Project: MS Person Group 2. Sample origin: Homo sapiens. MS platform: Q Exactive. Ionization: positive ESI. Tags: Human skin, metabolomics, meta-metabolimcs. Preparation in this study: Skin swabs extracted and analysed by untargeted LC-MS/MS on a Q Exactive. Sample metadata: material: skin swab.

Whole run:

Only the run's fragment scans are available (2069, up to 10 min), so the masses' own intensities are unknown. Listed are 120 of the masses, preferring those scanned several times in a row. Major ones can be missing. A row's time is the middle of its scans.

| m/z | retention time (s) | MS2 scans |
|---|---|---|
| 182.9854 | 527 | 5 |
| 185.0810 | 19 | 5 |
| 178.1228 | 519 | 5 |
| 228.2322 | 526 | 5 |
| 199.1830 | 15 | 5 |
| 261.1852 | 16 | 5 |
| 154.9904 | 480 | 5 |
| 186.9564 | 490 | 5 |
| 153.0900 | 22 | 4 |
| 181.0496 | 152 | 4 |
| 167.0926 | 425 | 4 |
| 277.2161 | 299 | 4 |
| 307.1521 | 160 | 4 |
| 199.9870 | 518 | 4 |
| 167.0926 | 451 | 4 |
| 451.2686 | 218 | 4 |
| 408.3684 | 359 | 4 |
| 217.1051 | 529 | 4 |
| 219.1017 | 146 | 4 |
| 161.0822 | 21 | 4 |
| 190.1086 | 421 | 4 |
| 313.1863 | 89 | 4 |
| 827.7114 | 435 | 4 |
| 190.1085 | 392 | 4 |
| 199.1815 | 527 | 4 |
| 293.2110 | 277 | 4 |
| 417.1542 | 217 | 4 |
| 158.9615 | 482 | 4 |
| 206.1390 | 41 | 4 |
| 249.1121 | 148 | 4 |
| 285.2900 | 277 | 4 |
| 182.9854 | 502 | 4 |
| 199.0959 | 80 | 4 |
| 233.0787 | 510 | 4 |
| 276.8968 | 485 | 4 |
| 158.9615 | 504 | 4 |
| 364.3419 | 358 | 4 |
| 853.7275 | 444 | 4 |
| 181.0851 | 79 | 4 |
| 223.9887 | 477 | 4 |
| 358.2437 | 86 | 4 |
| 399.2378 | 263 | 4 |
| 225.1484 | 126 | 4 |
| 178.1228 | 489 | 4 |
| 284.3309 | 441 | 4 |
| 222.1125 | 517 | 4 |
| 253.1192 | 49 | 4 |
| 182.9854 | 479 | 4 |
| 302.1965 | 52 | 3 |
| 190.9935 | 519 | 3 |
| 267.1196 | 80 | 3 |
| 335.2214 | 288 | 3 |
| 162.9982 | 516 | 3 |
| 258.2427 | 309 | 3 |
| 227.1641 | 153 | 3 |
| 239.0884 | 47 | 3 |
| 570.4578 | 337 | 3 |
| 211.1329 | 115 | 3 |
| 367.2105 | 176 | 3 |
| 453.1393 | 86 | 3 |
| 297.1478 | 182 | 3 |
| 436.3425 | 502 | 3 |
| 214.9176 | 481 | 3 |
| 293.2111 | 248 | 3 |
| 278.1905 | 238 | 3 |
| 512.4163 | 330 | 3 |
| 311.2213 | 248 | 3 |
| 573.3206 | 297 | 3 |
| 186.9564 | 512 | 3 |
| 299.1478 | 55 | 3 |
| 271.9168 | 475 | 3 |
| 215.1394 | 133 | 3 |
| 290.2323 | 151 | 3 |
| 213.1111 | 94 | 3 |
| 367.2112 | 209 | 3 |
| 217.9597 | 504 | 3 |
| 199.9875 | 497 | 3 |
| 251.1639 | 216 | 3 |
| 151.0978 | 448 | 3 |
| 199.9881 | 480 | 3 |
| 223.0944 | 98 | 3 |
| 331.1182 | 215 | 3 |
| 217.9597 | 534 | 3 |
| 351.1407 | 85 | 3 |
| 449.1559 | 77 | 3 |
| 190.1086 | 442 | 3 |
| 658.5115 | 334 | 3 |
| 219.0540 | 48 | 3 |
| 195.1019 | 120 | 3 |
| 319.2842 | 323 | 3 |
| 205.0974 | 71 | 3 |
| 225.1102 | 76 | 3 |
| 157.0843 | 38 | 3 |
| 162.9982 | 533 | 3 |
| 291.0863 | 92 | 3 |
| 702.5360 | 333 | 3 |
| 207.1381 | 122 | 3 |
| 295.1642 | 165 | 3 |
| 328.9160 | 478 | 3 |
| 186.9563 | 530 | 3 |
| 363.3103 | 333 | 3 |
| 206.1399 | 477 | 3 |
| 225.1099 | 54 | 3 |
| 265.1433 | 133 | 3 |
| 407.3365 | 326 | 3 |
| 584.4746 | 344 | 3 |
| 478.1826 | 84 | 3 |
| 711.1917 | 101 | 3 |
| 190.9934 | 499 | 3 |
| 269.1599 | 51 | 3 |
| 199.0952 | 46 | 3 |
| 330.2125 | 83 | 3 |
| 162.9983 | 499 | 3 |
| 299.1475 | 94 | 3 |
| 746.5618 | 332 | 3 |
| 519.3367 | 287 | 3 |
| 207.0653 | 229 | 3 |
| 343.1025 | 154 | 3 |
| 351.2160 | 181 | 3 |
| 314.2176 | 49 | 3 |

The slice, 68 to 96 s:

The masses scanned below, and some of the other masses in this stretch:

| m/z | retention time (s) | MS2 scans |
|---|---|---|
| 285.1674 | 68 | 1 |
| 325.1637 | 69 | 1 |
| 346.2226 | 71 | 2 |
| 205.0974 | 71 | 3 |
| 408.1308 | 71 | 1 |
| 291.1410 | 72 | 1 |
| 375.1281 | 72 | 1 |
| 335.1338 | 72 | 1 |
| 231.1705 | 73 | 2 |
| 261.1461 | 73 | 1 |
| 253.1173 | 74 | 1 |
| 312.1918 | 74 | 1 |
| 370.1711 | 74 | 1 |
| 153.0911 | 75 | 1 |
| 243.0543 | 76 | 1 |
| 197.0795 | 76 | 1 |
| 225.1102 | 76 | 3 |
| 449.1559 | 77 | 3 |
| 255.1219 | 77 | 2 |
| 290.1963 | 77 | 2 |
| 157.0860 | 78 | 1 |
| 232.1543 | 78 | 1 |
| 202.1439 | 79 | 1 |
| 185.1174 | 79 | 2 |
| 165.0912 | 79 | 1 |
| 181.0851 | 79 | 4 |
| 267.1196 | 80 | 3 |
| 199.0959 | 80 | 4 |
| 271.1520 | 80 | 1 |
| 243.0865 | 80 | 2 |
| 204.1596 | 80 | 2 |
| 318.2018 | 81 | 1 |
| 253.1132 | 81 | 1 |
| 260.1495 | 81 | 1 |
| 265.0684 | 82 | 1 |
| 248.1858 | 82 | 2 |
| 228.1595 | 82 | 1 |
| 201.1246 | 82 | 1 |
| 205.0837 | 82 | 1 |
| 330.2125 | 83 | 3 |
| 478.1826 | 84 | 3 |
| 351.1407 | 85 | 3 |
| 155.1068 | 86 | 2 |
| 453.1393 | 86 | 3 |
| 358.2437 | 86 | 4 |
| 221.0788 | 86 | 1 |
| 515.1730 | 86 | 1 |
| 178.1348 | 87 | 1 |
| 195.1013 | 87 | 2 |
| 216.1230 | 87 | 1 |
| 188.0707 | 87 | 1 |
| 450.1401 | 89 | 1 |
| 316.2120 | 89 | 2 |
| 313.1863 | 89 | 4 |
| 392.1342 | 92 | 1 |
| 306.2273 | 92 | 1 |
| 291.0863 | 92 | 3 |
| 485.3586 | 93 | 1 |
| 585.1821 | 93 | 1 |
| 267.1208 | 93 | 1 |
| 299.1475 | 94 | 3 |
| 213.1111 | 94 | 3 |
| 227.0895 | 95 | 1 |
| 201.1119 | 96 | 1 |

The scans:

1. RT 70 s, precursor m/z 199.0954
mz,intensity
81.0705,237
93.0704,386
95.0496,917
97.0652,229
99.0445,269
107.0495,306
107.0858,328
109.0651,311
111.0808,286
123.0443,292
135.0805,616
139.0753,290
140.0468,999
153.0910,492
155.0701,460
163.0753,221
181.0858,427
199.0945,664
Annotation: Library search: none. No confident formula. Precursor loses H2O to 181.0858, CH2O2 to 153.0910, C2H4O2 to 139.0753, CH2O2 + H2O to 135.0805. Small ions: 155.0701 C8H11O3+, 135.0805 C9H11O+, 123.0443 C7H7O2+, 111.0808 C7H11O+, 109.0651 C7H9O+, 107.0858 C8H11+, 107.0495 C7H7O+, 99.0445 C5H7O2+, 97.0652 C6H9O+, 95.0496 C6H7O+, 93.0704 C7H9+, 81.0705 C6H9+.

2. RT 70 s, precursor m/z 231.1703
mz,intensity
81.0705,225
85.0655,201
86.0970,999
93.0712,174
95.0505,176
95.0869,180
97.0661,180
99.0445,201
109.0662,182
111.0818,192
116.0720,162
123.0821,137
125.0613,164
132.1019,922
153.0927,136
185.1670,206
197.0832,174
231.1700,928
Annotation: Ion C11H23N2O3+, likely [M+H]+ of C11H22N2O3; structure open.

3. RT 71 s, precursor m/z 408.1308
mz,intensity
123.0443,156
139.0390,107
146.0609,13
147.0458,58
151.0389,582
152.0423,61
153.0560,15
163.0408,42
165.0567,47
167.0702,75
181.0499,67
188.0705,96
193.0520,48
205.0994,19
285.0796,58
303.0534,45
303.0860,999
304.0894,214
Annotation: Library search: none. No confident formula. Small ions: 139.0390 C7H7O3+, 123.0443 C7H7O2+.

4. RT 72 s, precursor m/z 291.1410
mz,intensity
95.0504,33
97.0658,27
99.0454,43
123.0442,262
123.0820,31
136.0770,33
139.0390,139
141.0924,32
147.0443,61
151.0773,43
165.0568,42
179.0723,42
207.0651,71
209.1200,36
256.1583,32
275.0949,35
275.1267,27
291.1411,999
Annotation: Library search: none. No confident formula. Small ions: 123.0442 C7H7O2+.

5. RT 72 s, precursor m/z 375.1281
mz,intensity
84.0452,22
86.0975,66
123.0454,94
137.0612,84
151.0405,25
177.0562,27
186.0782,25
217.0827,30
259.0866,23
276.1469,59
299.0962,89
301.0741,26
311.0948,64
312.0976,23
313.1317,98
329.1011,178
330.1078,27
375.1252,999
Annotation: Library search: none. No confident formula. Precursor loses CH3NO to 330.1078.

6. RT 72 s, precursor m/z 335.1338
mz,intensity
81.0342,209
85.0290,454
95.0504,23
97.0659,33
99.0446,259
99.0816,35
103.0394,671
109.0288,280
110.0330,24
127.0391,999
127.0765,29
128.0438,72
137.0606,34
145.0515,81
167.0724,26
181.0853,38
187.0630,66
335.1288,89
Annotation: Ion C14H23O9+, likely [M+H]+ of C14H22O9; structure open.
Peak formulas, by exact mass: 127.0391 C6H7O3+; 109.0288 C6H5O2+; 103.0394 C4H7O3+; 99.0446 C5H7O2+; 85.0290 C4H5O2+; 81.0342 C5H5O+

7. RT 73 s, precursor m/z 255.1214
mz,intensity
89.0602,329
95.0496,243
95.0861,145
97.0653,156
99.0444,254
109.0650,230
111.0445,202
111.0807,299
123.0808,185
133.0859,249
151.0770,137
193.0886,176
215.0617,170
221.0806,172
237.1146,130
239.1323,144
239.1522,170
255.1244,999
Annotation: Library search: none. No confident formula. Small ions: 133.0859 C6H13O3+, 123.0808 C8H11O+, 111.0807 C7H11O+, 111.0445 C6H7O2+, 109.0650 C7H9O+, 99.0444 C5H7O2+, 97.0653 C6H9O+, 95.0861 C7H11+, 95.0496 C6H7O+, 89.0602 C4H9O2+. Possible markers: 133.0859 (polyethylene glycol unit), 89.0602 (polyethylene glycol unit).

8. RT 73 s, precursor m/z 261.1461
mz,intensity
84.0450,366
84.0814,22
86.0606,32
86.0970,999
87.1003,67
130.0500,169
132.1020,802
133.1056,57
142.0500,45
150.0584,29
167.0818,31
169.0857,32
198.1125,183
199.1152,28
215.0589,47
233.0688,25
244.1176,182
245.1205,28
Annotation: [M+H]+ of C11H20N2O5; a weak lead is gamma-Glutamylleucine, CC(C)CC(NC(=O)CCC(N)C(=O)O)C(=O)O or something close to it.
Ranked candidates for C11H20N2O5 [M+H]+: gamma-Glutamylleucine, CC(C)CC(NC(=O)CCC(N)C(=O)O)C(=O)O (38%); gamma-Glu-Ile, CCC(C)C(NC(=O)CCC(N)C(=O)O)C(=O)O (11%); 2-[[(4S)-4-amino-4-carboxybutanoyl]amino]hexanoic acid, CCCCC(NC(=O)CCC(N)C(=O)O)C(=O)O (3%); none of these (48%)
Peak formulas, by exact mass: 244.1176 C11H18NO5+ loss of NH3; 198.1125 C10H16NO3+ loss of CH5NO2; 142.0500 C6H8NO3+; 132.1020 C6H14NO2+; 130.0500 C5H8NO3+; 86.0970 C5H12N+; 84.0450 C4H6NO+

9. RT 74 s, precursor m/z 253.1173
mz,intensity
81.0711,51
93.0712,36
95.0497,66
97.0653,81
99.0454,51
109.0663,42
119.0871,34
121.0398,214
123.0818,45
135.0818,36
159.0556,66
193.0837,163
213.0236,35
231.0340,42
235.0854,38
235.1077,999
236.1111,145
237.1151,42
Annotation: Tentative composition C12H17N2O4+. This scan alone may not settle the call.
Peak formulas, by exact mass: 235.1077 C12H15N2O3+ loss of H2O; 159.0556 C9H7N2O+; 121.0398 C6H5N2O+; 97.0653 C6H9O+; 95.0497 C6H7O+

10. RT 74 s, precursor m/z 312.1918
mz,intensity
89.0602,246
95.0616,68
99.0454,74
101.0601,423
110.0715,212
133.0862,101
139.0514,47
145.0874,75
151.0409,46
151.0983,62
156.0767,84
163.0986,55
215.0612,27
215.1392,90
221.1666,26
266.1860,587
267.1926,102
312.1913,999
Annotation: Ion C15H26N3O4+, likely [M+H]+ of C15H25N3O4; structure open. Likely class: Carboxylic acids and derivatives.
Peak formulas, by exact mass: 312.1913 C15H26N3O4+ (precursor); 266.1860 C14H24N3O2+ loss of CH2O2; 215.1392 C10H19N2O3+ loss of C5H7NO; 156.0767 C6H10N3O2+; 110.0715 C5H8N3+; 101.0601 C5H9O2+

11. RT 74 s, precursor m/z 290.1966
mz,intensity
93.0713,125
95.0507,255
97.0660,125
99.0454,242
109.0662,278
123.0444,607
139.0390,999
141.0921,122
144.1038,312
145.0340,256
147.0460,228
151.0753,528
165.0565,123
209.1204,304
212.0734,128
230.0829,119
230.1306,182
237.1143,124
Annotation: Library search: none. No confident formula.

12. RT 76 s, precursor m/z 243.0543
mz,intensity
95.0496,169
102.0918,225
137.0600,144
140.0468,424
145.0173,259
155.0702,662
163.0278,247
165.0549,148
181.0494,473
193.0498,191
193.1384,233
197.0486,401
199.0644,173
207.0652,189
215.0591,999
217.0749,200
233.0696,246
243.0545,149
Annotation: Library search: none. No confident formula. Precursor loses CO to 215.0591, CO2 to 199.0644, CH2O2 to 197.0486. Small ions: 155.0702 C8H11O3+, 137.0600 C8H9O2+, 95.0496 C6H7O+.

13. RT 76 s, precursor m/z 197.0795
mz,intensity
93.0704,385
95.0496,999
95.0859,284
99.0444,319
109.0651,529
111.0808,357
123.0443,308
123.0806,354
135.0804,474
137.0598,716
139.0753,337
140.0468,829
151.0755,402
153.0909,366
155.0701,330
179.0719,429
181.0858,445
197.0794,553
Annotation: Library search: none. No confident formula. Precursor loses C2H2O to 155.0701, CO2 to 153.0909. Small ions: 155.0701 C8H11O3+, 135.0804 C9H11O+, 123.0806 C8H11O+, 123.0443 C7H7O2+, 111.0808 C7H11O+, 109.0651 C7H9O+, 99.0444 C5H7O2+, 95.0859 C7H11+, 95.0496 C6H7O+, 93.0704 C7H9+.

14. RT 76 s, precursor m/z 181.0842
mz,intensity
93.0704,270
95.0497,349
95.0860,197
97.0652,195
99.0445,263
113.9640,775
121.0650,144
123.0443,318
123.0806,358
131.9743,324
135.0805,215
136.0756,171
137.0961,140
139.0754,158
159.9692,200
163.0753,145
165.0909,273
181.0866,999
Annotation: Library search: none. No confident formula. Small ions: 137.0961 C9H13O+, 136.0756 C8H10NO+, 135.0805 C9H11O+, 123.0806 C8H11O+, 123.0443 C7H7O2+, 121.0650 C8H9O+, 99.0445 C5H7O2+, 97.0652 C6H9O+, 95.0860 C7H11+. Possible markers: 136.0756 (tyrosine immonium).

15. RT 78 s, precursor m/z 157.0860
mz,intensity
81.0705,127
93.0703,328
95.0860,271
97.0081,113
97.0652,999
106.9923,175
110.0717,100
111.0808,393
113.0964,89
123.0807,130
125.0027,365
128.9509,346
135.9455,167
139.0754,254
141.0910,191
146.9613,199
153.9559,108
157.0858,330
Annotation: Ion C8H13O3+, likely [M+H]+ of C8H12O3; structure open.
Peak formulas, by exact mass: 157.0858 C8H13O3+ (precursor); 139.0754 C8H11O2+ loss of H2O; 113.0964 C7H13O+ loss of CO2; 111.0808 C7H11O+ loss of CH2O2; 97.0652 C6H9O+ loss of C2H4O2; 95.0860 C7H11+ loss of CH2O3; 93.0703 C7H9+ loss of CH2O2 + H2O; 81.0705 C6H9+ loss of C2H4O3

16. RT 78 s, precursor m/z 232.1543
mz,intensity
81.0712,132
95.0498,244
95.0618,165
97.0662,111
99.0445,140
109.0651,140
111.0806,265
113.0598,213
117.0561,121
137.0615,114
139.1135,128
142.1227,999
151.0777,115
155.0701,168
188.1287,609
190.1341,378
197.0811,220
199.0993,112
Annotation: Tentative composition C11H22NO4+.
Peak formulas, by exact mass: 188.1287 C9H18NO3+ loss of C2H4O; 155.0701 C8H11O3+; 142.1227 C8H16NO+ loss of C3H6O3; 113.0598 C6H9O2+; 111.0806 C7H11O+; 109.0651 C7H9O+; 99.0445 C5H7O2+; 95.0498 C6H7O+

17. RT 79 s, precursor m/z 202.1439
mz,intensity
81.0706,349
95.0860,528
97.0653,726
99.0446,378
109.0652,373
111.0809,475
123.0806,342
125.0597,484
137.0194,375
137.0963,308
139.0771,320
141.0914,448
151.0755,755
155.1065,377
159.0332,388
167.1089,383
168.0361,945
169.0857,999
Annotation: Ion C10H20NO3+, likely [M+NH4]+ of C10H16O3; structure open.

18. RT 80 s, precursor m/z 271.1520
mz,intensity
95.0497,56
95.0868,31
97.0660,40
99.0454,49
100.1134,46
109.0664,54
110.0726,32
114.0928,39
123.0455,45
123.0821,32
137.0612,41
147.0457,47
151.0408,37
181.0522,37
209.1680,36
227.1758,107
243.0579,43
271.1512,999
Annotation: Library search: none. No confident formula.

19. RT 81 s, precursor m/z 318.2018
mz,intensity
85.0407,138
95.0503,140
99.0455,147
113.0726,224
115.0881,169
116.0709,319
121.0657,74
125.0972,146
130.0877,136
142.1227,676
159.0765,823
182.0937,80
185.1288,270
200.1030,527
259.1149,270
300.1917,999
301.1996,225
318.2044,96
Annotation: Tentative composition C14H28N3O5+. The call may need more than this one scan.
Peak formulas, by exact mass: 318.2044 C14H28N3O5+ (precursor); 300.1917 C14H26N3O4+ loss of H2O; 200.1030 C8H14N3O3+; 185.1288 C9H17N2O2+; 159.0765 C6H11N2O3+; 142.1227 C8H16NO+; 125.0972 C8H13O+; 121.0657 C8H9O+; 116.0709 C5H10NO2+; 85.0407 C3H5N2O+

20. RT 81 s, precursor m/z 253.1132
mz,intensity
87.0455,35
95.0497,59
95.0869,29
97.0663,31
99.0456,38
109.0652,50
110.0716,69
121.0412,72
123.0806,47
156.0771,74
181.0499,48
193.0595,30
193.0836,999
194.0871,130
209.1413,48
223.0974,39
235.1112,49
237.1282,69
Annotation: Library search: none. No confident formula. Small ions: 110.0716 C5H8N3+.

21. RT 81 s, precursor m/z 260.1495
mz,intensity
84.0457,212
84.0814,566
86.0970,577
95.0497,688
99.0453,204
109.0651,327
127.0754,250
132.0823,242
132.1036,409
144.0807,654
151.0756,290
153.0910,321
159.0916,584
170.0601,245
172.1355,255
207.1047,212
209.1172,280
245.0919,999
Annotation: Tentative composition C12H22NO5+.

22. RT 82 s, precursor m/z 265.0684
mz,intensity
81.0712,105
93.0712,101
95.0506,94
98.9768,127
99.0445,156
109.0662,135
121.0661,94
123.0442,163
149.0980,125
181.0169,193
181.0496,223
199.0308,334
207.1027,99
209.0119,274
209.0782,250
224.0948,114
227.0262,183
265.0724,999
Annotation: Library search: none. No confident formula. Small ions: 123.0442 C7H7O2+, 99.0445 C5H7O2+.

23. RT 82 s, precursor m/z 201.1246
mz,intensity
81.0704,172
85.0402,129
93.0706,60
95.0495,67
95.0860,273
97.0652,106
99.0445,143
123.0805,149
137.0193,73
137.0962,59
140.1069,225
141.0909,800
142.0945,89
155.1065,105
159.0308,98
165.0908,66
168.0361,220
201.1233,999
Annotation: Ion C9H17N2O3+, likely [M+H]+ of C9H16N2O3; structure open.
Peak formulas, by exact mass: 201.1233 C9H17N2O3+ (precursor); 141.0909 C8H13O2+ loss of CH4N2O; 140.1069 C8H14NO+ loss of CH3NO2; 123.0805 C8H11O+ loss of CH6N2O2; 99.0445 C5H7O2+; 97.0652 C6H9O+; 95.0860 C7H11+; 95.0495 C6H7O+; 93.0706 C7H9+; 85.0402 C3H5N2O+; 81.0704 C6H9+

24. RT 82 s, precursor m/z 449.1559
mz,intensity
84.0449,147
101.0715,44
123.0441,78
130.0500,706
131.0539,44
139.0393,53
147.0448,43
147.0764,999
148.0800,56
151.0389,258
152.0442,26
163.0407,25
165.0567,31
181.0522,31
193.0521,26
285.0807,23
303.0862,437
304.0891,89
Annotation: Ion C21H25N2O9+, likely [M+H]+ of C21H24N2O9; structure open.
Ranked candidates for C21H24N2O9 [M+H]+: NC(=O)CCC(NCc1c(O)cc(O)c2c1OC(c1ccc(O)c(O)c1)C(O)C2)C(=O)O (in silico) (15%); none of these (85%)
Peak formulas, by exact mass: 303.0862 C16H15O6+; 151.0389 C8H7O3+; 147.0764 C5H11N2O3+; 147.0448 C9H7O2+; 139.0393 C7H7O3+; 130.0500 C5H8NO3+; 123.0441 C7H7O2+; 101.0715 C4H9N2O+; 84.0449 C4H6NO+

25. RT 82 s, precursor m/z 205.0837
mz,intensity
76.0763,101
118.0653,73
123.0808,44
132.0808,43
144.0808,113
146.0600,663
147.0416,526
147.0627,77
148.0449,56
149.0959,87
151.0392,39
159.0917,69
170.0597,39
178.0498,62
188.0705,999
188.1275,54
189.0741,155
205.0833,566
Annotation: Tentative composition C10H14NaO3+. Some main peaks are unassigned, so the spectrum may be mixed.

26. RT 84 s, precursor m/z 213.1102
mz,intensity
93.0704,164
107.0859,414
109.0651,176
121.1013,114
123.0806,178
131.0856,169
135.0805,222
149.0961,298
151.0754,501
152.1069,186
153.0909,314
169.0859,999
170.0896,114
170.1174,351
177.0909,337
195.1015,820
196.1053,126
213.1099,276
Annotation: Tentative composition C9H18NaO4+. The call may need more than this one scan.

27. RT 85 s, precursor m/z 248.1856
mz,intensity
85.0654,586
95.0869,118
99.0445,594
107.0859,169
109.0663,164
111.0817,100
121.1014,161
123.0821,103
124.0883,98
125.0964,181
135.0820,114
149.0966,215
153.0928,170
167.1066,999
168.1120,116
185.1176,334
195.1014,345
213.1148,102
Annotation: Ion C12H26NO4+, likely [M+NH4]+ of C12H22O4; structure open.
Peak formulas, by exact mass: 185.1176 C10H17O3+; 167.1066 C10H15O2+; 149.0966 C10H13O+; 125.0964 C8H13O+; 121.1014 C9H13+; 107.0859 C8H11+; 99.0445 C5H7O2+; 85.0654 C5H9O+

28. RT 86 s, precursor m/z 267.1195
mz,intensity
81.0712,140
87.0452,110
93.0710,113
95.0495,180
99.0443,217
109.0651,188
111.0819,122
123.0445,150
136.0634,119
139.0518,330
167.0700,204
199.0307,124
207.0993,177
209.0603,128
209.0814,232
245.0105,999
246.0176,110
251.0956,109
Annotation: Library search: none. No confident formula. Precursor loses C2H4O2 to 207.0993. Small ions: 109.0651 C7H9O+, 99.0443 C5H7O2+, 95.0495 C6H7O+.

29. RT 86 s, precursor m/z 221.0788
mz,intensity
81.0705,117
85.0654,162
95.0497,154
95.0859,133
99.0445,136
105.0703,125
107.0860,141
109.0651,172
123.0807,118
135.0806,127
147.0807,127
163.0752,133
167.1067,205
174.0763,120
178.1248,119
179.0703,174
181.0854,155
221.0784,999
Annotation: Ion C10H14NaO4+, likely [M+Na]+ of C10H14O4; structure open.

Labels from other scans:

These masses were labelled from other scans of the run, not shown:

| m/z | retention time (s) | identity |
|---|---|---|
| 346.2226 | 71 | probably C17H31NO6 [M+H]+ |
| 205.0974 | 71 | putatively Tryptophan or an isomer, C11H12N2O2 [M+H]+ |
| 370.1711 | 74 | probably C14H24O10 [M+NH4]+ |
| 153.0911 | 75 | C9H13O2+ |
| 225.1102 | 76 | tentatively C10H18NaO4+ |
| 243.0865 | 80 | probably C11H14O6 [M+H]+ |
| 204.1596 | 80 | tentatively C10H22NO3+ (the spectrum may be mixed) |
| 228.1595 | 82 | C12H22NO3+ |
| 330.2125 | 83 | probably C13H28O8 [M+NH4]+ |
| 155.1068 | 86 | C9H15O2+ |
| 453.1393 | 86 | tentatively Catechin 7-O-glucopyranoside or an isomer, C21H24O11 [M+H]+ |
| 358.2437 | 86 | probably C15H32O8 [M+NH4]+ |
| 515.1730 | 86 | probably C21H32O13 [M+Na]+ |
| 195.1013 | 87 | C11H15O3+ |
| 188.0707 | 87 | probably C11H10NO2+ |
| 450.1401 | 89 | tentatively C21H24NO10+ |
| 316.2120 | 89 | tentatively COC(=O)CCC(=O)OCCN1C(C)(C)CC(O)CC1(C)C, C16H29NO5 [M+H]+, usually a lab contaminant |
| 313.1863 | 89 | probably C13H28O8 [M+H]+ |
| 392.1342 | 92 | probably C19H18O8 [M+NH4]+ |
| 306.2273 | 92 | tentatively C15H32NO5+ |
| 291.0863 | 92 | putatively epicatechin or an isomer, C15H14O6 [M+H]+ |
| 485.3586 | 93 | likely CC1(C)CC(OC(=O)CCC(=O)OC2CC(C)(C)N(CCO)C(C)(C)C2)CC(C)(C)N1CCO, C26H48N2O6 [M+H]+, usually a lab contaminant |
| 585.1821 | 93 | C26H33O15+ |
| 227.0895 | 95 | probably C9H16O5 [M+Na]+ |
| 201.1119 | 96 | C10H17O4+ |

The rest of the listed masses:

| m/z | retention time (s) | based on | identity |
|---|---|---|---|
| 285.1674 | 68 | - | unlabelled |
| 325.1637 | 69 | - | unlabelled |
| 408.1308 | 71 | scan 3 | unlabelled |
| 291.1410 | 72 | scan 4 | unlabelled |
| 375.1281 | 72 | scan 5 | unlabelled |
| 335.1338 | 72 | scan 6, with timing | probably [M+H-H2O]+ of the molecule that gives 370.1711 (C14H24O10) |
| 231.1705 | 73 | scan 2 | probably C11H22N2O3 [M+H]+ |
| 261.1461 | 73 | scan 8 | tentatively gamma-Glutamylleucine or an isomer, C11H20N2O5 [M+H]+ |
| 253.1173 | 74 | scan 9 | tentatively C12H17N2O4+ |
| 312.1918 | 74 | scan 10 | probably C15H25N3O4 [M+H]+ |
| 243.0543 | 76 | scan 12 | unlabelled |
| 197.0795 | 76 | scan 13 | unlabelled |
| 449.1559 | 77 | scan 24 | probably C21H24N2O9 [M+H]+ |
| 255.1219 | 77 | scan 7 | unlabelled |
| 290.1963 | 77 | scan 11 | unlabelled |
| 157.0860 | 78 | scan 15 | probably C8H12O3 [M+H]+ |
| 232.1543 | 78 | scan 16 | tentatively C11H22NO4+ |
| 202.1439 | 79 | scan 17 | probably C10H16O3 [M+NH4]+ |
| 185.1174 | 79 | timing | probably [M+H]+ of the molecule that gives 202.1439 (C10H16O3) |
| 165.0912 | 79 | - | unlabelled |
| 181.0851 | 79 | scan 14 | unlabelled |
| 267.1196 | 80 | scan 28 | unlabelled |
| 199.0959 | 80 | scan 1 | unlabelled |
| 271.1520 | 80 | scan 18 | unlabelled |
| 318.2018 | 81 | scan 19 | tentatively C14H28N3O5+ |
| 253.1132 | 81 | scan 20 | unlabelled |
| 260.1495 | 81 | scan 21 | tentatively C12H22NO5+ |
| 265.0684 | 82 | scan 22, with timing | probably [M+Na]+ of the molecule that gives 243.0865 (C11H14O6) |
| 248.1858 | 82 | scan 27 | probably C12H22O4 [M+NH4]+ |
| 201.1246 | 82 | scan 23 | probably C9H16N2O3 [M+H]+ |
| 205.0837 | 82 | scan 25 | tentatively C10H14NaO3+ (the spectrum may be mixed) |
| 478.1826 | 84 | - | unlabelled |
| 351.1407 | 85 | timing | probably [M+K]+ of the molecule that gives 330.2125 (C13H28O8) |
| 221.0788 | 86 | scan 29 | probably C10H14O4 [M+Na]+ |
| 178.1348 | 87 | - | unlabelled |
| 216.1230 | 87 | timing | probably [M+NH4]+ of the molecule that gives 221.0788 (C10H14O4) |
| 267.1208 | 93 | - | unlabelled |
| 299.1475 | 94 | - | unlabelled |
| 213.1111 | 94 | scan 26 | tentatively C9H18NaO4+ |

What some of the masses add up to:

- At 74 s, 2 masses probably come from one molecule, C14H24O10: 370.1711 [M+NH4]+ and 335.1338 [M+H-H2O]+.
- At 79 s, 2 masses probably come from one molecule, C10H16O3: 202.1439 [M+NH4]+ and 185.1174 [M+H]+.
- At 80 s, 2 masses probably come from one molecule, C11H14O6: 243.0865 [M+H]+ and 265.0684 [M+Na]+.
- At 83 s, 2 masses probably come from one molecule, C13H28O8: 330.2125 [M+NH4]+ and 351.1407 [M+K]+.
- At 86 s, 2 masses probably come from one molecule, C10H14O4: 221.0788 [M+Na]+ and 216.1230 [M+NH4]+.